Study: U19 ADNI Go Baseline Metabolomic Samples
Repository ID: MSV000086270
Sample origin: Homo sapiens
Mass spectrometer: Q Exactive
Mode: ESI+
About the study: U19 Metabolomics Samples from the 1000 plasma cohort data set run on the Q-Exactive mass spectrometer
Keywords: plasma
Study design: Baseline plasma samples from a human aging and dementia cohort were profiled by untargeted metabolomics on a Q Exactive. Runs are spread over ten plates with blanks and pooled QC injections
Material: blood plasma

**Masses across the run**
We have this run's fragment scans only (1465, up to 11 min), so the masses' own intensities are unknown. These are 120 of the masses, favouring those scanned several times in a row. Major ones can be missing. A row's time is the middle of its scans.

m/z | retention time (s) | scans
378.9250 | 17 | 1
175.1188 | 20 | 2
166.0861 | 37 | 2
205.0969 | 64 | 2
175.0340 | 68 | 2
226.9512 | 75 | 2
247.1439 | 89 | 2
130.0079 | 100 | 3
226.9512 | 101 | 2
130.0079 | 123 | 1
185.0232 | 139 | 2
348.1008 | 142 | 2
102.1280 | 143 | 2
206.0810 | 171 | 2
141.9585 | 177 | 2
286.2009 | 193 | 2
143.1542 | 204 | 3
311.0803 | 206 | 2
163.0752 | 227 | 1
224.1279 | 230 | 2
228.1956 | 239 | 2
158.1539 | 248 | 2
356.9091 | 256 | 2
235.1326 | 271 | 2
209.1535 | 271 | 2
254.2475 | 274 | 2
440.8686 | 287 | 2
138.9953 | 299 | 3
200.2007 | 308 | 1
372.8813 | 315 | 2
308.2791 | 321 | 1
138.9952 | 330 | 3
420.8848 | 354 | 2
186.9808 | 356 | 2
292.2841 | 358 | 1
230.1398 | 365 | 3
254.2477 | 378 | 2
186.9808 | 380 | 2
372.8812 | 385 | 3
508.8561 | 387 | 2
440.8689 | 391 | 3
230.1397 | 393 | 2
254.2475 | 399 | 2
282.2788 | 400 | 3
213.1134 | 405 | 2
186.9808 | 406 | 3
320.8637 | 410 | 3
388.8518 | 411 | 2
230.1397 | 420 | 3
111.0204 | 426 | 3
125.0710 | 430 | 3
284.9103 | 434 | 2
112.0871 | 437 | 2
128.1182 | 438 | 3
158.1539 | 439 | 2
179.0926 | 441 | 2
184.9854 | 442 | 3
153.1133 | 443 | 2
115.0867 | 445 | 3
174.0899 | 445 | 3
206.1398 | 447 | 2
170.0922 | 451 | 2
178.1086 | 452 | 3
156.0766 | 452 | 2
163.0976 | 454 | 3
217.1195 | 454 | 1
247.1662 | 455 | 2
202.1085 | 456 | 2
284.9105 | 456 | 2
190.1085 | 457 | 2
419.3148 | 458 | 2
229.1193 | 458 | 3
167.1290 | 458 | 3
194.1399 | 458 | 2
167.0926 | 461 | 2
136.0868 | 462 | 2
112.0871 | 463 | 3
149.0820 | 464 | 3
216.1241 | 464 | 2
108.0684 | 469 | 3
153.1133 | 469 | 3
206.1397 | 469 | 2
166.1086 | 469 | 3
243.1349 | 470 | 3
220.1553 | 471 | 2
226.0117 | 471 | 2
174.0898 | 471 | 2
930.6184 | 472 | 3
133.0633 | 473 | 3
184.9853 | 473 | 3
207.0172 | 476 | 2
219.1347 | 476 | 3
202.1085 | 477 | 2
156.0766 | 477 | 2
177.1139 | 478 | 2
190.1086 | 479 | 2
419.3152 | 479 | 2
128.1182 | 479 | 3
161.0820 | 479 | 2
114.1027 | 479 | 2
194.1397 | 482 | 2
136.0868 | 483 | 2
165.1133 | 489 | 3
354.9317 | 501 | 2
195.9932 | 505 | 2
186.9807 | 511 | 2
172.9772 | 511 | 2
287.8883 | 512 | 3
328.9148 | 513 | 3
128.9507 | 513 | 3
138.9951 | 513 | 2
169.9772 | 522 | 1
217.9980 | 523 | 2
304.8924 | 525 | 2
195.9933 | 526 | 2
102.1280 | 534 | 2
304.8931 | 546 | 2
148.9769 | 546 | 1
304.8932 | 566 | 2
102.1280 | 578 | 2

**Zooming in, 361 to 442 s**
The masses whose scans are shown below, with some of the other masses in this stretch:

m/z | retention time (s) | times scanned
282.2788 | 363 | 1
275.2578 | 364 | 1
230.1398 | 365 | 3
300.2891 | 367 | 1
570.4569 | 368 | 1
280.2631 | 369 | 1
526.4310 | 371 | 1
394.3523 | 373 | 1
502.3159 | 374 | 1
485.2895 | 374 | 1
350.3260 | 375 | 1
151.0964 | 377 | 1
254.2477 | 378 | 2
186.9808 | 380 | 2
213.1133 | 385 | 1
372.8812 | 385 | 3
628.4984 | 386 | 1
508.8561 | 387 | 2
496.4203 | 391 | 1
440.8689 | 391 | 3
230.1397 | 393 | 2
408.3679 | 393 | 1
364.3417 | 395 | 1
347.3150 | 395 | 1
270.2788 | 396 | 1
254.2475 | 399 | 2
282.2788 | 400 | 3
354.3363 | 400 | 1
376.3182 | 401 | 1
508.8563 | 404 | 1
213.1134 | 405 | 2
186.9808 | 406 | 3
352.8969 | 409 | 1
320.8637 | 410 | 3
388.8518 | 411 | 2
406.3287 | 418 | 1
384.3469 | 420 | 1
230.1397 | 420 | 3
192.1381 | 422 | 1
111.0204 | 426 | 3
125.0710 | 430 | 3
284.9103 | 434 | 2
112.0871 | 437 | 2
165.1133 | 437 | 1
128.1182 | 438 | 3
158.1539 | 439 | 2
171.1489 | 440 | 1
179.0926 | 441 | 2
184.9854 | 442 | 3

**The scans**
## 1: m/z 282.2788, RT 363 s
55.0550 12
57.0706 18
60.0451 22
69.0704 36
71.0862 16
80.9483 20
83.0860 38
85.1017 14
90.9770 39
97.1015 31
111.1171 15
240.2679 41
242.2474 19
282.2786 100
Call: The ion is C18H36NO+.
Peaks: 55.0550: C4H7+; 57.0706: C4H9+; 60.0451: C2H6NO+; 69.0704: C5H9+; 71.0862: C5H11+; 83.0860: C6H11+; 85.1017: C6H13+; 97.1015: C7H13+; 111.1171: C8H15+; 240.2679: C16H34N+ loss of C2H2O; 242.2474: C15H32NO+ loss of C3H4; 282.2786: precursor

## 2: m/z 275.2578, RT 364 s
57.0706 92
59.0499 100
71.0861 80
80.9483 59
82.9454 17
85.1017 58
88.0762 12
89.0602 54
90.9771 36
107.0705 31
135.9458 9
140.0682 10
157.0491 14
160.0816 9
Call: C16H35O3+; most likely C16H34O3 as [M+H]+. No structure assigned. Class: Organooxygen compounds.
Peaks: 57.0706: C4H9+; 59.0499: C3H7O+; 71.0861: C5H11+; 85.1017: C6H13+; 107.0705: C4H11O3+
Chance of each structure for C16H34O3 [M+H]+: 0.36 1-(1-decoxypropan-2-yloxy)propan-2-ol, CCCCCCCCCCOCC(C)OCC(C)O; 0.08 2-(2-dodecoxyethoxy)ethanol, CCCCCCCCCCCCOCCOCCO; 0.04 2-(2-decoxypropoxy)propan-1-ol, CCCCCCCCCCOC(C)COC(C)CO; 0.52 not listed

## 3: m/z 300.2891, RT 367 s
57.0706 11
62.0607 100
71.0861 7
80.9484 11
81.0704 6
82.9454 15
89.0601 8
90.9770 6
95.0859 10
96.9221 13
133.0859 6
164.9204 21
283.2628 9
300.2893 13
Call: Fragments are those of a N-acylethanolamine. Mass fits NAE 16:0, C18H37NO2, as [M+H]+.
Peaks: 57.0706: C4H9+; 62.0607: C2H8NO+; 71.0861: C5H11+; 81.0704: C6H9+; 95.0859: C7H11+; 283.2628: C18H35O2+ loss of NH3; 300.2893: precursor

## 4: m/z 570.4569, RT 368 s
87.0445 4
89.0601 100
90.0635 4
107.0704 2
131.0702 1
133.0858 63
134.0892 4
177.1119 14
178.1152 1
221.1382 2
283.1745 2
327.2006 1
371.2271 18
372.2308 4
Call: C29H64NO9+; most likely C29H60O9 as [M+NH4]+. No structure assigned. Class: Organooxygen compounds.
Peaks: 87.0445: C4H7O2+; 89.0601: C4H9O2+; 133.0858: C6H13O3+; 177.1119: C8H17O4+; 371.2271: C16H35O9+
Chance of each structure for C29H60O9 [M+NH4]+: 0.26 CCCCCCCCCCCC(C)OCCOCCOCCOCCOCCOCCOCCOCCO; 0.14 CCCCCCCCCCCCCOCCOCCOCCOCCOCCOCCOCCOCCO; 0.04 CCCCCCCCCCC(CC)OCCOCCOCCOCCOCCOCCOCCOCCO (in silico); 0.03 CCCCCCC(CCCCCC)OCCOCCOCCOCCOCCOCCOCCOCCO (in silico); 0.53 not listed

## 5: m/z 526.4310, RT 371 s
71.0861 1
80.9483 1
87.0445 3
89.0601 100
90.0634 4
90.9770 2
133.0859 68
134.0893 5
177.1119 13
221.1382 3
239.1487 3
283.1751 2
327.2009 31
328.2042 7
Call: C27H60NO8+; most likely C27H56O8 as [M+NH4]+. No structure assigned. Class: Organooxygen compounds.
Peaks: 327.2009: C14H31O8+
Chance of each structure for C27H56O8 [M+NH4]+: 0.19 CCCCCCCCCCCCCOCCOCCOCCOCCOCCOCCOCCO; 0.10 CCCCCCCCCCCC(C)OCCOCCOCCOCCOCCOCCOCCO (in silico); 0.71 not listed

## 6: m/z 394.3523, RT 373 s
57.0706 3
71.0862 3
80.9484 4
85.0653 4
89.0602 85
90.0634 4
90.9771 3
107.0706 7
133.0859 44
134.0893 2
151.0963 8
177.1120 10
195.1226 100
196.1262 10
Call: C21H48NO5+; most likely C21H44O5 as [M+NH4]+. No structure assigned. Class: Organooxygen compounds.
Peaks: 107.0706: C4H11O3+; 151.0963: C6H15O4+; 195.1226: C8H19O5+
Chance of each structure for C21H44O5 [M+NH4]+: 0.13 2-[2-[2-(2-tridecoxyethoxy)ethoxy]ethoxy]ethanol, CCCCCCCCCCCCCOCCOCCOCCOCCO; 0.06 2-[2-[2-(2-tridecan-7-yloxyethoxy)ethoxy]ethoxy]ethanol, CCCCCCC(CCCCCC)OCCOCCOCCOCCO; 0.04 CCCCCCCCCCCC(C)OCCOCCOCCOCCO (in silico); 0.77 not listed

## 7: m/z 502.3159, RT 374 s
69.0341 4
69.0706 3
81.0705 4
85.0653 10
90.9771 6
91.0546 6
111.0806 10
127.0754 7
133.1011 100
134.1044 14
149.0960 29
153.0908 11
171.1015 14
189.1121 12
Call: C29H40O6, [M+NH4]+: CCCc1ccc(C2OC(C(O)CO)C3OC(c4ccc(CCC)cc4)OC(CCC)C3O2)cc1 or an isomer (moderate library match). (Benzene and substituted derivatives).
Peaks: 85.0653: C5H9O+; 91.0546: C7H7+; 133.1011: C10H13+; 149.0960: C10H13O+; 153.0908: C9H13O2+; 171.1015: C9H15O3+; 189.1121: C9H17O4+

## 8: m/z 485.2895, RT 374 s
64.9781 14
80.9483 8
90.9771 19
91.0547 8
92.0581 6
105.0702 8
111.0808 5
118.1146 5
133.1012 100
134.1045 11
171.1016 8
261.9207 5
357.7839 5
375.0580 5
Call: Comes out with scan 7, and the two masses fit one molecule, C29H40O6, as [M+NH4]+ there and [M+H]+ here. [M+H]+ of C29H40O6, probably CCCc1ccc(C2OC(C(O)CO)C3OC(c4ccc(CCC)cc4)OC(CCC)C3O2)cc1. Class: Benzene and substituted derivatives.
Peaks: 91.0547: C7H7+ benzyl/tropylium; 105.0702: C8H9+; 111.0808: C7H11O+; 133.1012: C10H13+; 171.1016: C9H15O3+
Chance of each structure for C29H40O6 [M+H]+: 0.80 CCCc1ccc(C2OC(C(O)CO)C3OC(c4ccc(CCC)cc4)OC(CCC)C3O2)cc1; 0.20 not listed

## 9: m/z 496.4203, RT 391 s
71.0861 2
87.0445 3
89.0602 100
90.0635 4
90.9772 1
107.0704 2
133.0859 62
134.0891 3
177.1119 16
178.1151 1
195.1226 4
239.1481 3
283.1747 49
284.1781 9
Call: C26H58NO7+; most likely C26H54O7 as [M+NH4]+. No structure assigned. Class: Organooxygen compounds.
Peaks: 283.1747: C12H27O7+

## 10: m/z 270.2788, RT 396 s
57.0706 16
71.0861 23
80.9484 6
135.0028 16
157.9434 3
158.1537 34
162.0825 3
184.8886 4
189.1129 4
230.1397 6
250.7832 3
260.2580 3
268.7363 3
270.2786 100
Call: C17H36NO+; most likely C17H35NO as [M+H]+. No structure assigned.
Peaks: 57.0706: C4H9+; 71.0861: C5H11+; 158.1537: C9H20NO+; 270.2786: precursor
Chance of each structure for C17H35NO [M+H]+: 0.24 N,N-bis(2-ethylhexyl)formamide, CCCCC(CC)CN(C=O)CC(CC)CCCC; 0.06 N-octylnonanamide, CCCCCCCCNC(=O)CCCCCCCC; 0.04 N,N-dioctylformamide, CCCCCCCCN(C=O)CCCCCCCC; 0.66 not listed

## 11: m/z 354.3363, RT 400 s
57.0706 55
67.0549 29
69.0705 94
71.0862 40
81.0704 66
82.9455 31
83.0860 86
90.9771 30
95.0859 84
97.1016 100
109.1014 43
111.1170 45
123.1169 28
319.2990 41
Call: The ion is C22H44NO2+.
Peaks: 57.0706: C4H9+; 67.0549: C5H7+; 69.0705: C5H9+; 71.0862: C5H11+; 81.0704: C6H9+; 83.0860: C6H11+; 95.0859: C7H11+; 97.1016: C7H13+; 109.1014: C8H13+; 111.1170: C8H15+; 123.1169: C9H15+; 319.2990: C22H39O+ loss of H2O + NH3

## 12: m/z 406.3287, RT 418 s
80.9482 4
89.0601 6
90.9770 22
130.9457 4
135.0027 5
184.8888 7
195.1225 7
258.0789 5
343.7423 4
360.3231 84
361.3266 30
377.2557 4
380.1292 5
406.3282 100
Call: C23H45NNaO3+; most likely C23H45NO3 as [M+Na]+. No structure assigned. This ion alone may not settle the call.
Peaks: 360.3231: C22H43NNaO+ loss of CH2O2; 406.3282: precursor

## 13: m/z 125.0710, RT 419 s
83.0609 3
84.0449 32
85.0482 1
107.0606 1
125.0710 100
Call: The ion is C6H9N2O+.
Peaks: 83.0609: C4H7N2+ loss of C2H2O; 84.0449: C4H6NO+ loss of C2H3N; 125.0710: precursor

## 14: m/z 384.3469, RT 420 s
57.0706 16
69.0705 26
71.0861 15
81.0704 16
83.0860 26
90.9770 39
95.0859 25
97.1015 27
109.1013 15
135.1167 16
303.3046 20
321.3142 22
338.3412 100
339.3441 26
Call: Appears at about the same time as scan 12, and together they fit one molecule, C23H45NO3, as [M+Na]+ there and [M+H]+ here. The ion is then C23H46NO3+.
Peaks: 57.0706: C4H9+; 69.0705: C5H9+; 71.0861: C5H11+; 81.0704: C6H9+; 83.0860: C6H11+; 95.0859: C7H11+; 97.1015: C7H13+; 109.1013: C8H13+; 135.1167: C10H15+; 303.3046: C22H39+; 338.3412: C22H44NO+ loss of CH2O2

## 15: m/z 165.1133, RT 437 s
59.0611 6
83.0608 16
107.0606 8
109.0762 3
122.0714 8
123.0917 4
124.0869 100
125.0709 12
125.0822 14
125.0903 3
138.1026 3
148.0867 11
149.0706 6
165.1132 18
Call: The ion is C8H13N4+.
Peaks: 59.0611: C2H7N2+; 83.0608: C4H7N2+ loss of C4H6N2; 107.0606: C6H7N2+ loss of C2H6N2; 122.0714: C6H8N3+ loss of C2H5N; 124.0869: C6H10N3+ loss of C2H3N; 125.0822: C5H9N4+ loss of C3H4; 148.0867: C8H10N3+ loss of NH3; 165.1132: precursor

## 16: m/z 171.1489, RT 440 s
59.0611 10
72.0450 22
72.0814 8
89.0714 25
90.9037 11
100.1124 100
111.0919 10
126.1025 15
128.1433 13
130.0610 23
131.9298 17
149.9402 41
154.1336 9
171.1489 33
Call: C9H19N2O+; most likely C9H18N2O as [M+H]+. No structure assigned.
Peaks: 59.0611: C2H7N2+; 72.0450: C3H6NO+ loss of C6H13N; 72.0814: C4H10N+ loss of C5H9NO; 89.0714: C3H9N2O+ loss of C6H10; 100.1124: C6H14N+ loss of C3H5NO; 111.0919: C6H11N2+ loss of C3H8O; 128.1433: C8H18N+ loss of HNCO; 171.1489: precursor

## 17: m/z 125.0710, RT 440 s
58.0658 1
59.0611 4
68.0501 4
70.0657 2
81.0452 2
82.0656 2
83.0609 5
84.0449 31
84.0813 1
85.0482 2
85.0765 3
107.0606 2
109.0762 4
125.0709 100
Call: The ion is C6H9N2O+.
Peaks: 59.0611: C2H7N2+ loss of C4H2O; 68.0501: C4H6N+ loss of C2H3NO; 70.0657: C4H8N+ loss of C2HNO; 81.0452: C4H5N2+ loss of C2H4O; 82.0656: C5H8N+ loss of HNCO; 83.0609: C4H7N2+ loss of C2H2O; 84.0449: C4H6NO+ loss of C2H3N; 107.0606: C6H7N2+ loss of H2O; 125.0709: precursor

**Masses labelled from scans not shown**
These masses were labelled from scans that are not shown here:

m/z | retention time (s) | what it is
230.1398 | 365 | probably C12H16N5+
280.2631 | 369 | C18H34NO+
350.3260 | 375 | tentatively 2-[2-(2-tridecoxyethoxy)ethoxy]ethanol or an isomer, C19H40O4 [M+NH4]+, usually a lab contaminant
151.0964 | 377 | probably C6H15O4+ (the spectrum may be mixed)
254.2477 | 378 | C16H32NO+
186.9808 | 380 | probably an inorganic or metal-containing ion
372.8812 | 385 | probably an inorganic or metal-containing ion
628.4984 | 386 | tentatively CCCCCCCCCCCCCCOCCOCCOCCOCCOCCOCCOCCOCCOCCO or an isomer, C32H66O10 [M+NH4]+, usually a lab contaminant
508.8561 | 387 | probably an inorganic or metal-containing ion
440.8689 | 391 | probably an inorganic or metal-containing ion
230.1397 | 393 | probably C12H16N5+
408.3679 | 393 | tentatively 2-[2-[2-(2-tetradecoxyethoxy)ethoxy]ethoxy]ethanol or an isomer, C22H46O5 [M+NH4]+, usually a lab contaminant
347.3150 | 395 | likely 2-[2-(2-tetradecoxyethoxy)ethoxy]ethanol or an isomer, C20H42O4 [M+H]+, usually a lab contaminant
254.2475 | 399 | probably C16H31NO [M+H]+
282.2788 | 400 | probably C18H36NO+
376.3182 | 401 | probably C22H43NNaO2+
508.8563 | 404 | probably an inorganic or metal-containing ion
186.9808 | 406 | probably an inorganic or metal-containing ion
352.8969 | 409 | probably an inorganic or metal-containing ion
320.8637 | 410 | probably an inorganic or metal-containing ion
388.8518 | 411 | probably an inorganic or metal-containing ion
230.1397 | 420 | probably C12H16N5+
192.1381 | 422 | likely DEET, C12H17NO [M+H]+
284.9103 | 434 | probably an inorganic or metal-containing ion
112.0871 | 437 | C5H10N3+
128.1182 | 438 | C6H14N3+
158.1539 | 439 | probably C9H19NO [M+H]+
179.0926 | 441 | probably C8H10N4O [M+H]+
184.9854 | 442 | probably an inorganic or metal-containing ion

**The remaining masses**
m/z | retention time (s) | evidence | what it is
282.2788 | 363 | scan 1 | C18H36NO+
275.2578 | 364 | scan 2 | probably C16H34O3 [M+H]+
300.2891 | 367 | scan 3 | NAE 16:0, C18H37NO2 [M+H]+
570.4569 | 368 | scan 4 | probably C29H60O9 [M+NH4]+, in a PEG-type series, so probably a contaminant
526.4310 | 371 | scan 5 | probably C27H56O8 [M+NH4]+, in a PEG-type series, so probably a contaminant
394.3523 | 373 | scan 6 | probably C21H44O5 [M+NH4]+, in a PEG-type series, so probably a contaminant
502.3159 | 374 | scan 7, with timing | probably [M+NH4]+ of the molecule that gives 485.2895 (C29H40O6)
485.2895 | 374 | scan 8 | likely CCCc1ccc(C2OC(C(O)CO)C3OC(c4ccc(CCC)cc4)OC(CCC)C3O2)cc1, C29H40O6 [M+H]+
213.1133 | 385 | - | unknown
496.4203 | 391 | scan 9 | probably C26H54O7 [M+NH4]+, in a PEG-type series, so probably a contaminant
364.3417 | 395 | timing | probably [M+NH4]+ of the molecule that gives 347.3150 (likely 2-[2-(2-tetradecoxyethoxy)ethoxy]ethanol or an isomer), usually a lab contaminant
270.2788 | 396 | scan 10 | probably C17H35NO [M+H]+
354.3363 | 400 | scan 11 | C22H44NO2+
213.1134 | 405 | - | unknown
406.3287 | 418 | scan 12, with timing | probably [M+Na]+ of the molecule that gives 384.3469 (C23H45NO3)
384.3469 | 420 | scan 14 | probably C23H45NO3 [M+H]+
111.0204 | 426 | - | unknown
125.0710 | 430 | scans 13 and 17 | C6H9N2O+
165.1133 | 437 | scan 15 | C8H13N4+
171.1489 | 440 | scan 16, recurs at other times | probably C9H18N2O [M+H]+ (perhaps background, or a peak's tail)

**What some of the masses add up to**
- At 374 s, 2 masses probably come from one molecule, likely CCCc1ccc(C2OC(C(O)CO)C3OC(c4ccc(CCC)cc4)OC(CCC)C3O2)cc1 (C29H40O6): 485.2895 [M+H]+ and 502.3159 [M+NH4]+.
- At 395 s, 2 masses probably come from one molecule, likely 2-[2-(2-tetradecoxyethoxy)ethoxy]ethanol or an isomer (C20H42O4), usually a lab contaminant: 347.3150 [M+H]+ and 364.3417 [M+NH4]+.
- At 420 s, 2 masses probably come from one molecule, C23H45NO3: 384.3469 [M+H]+ and 406.3287 [M+Na]+.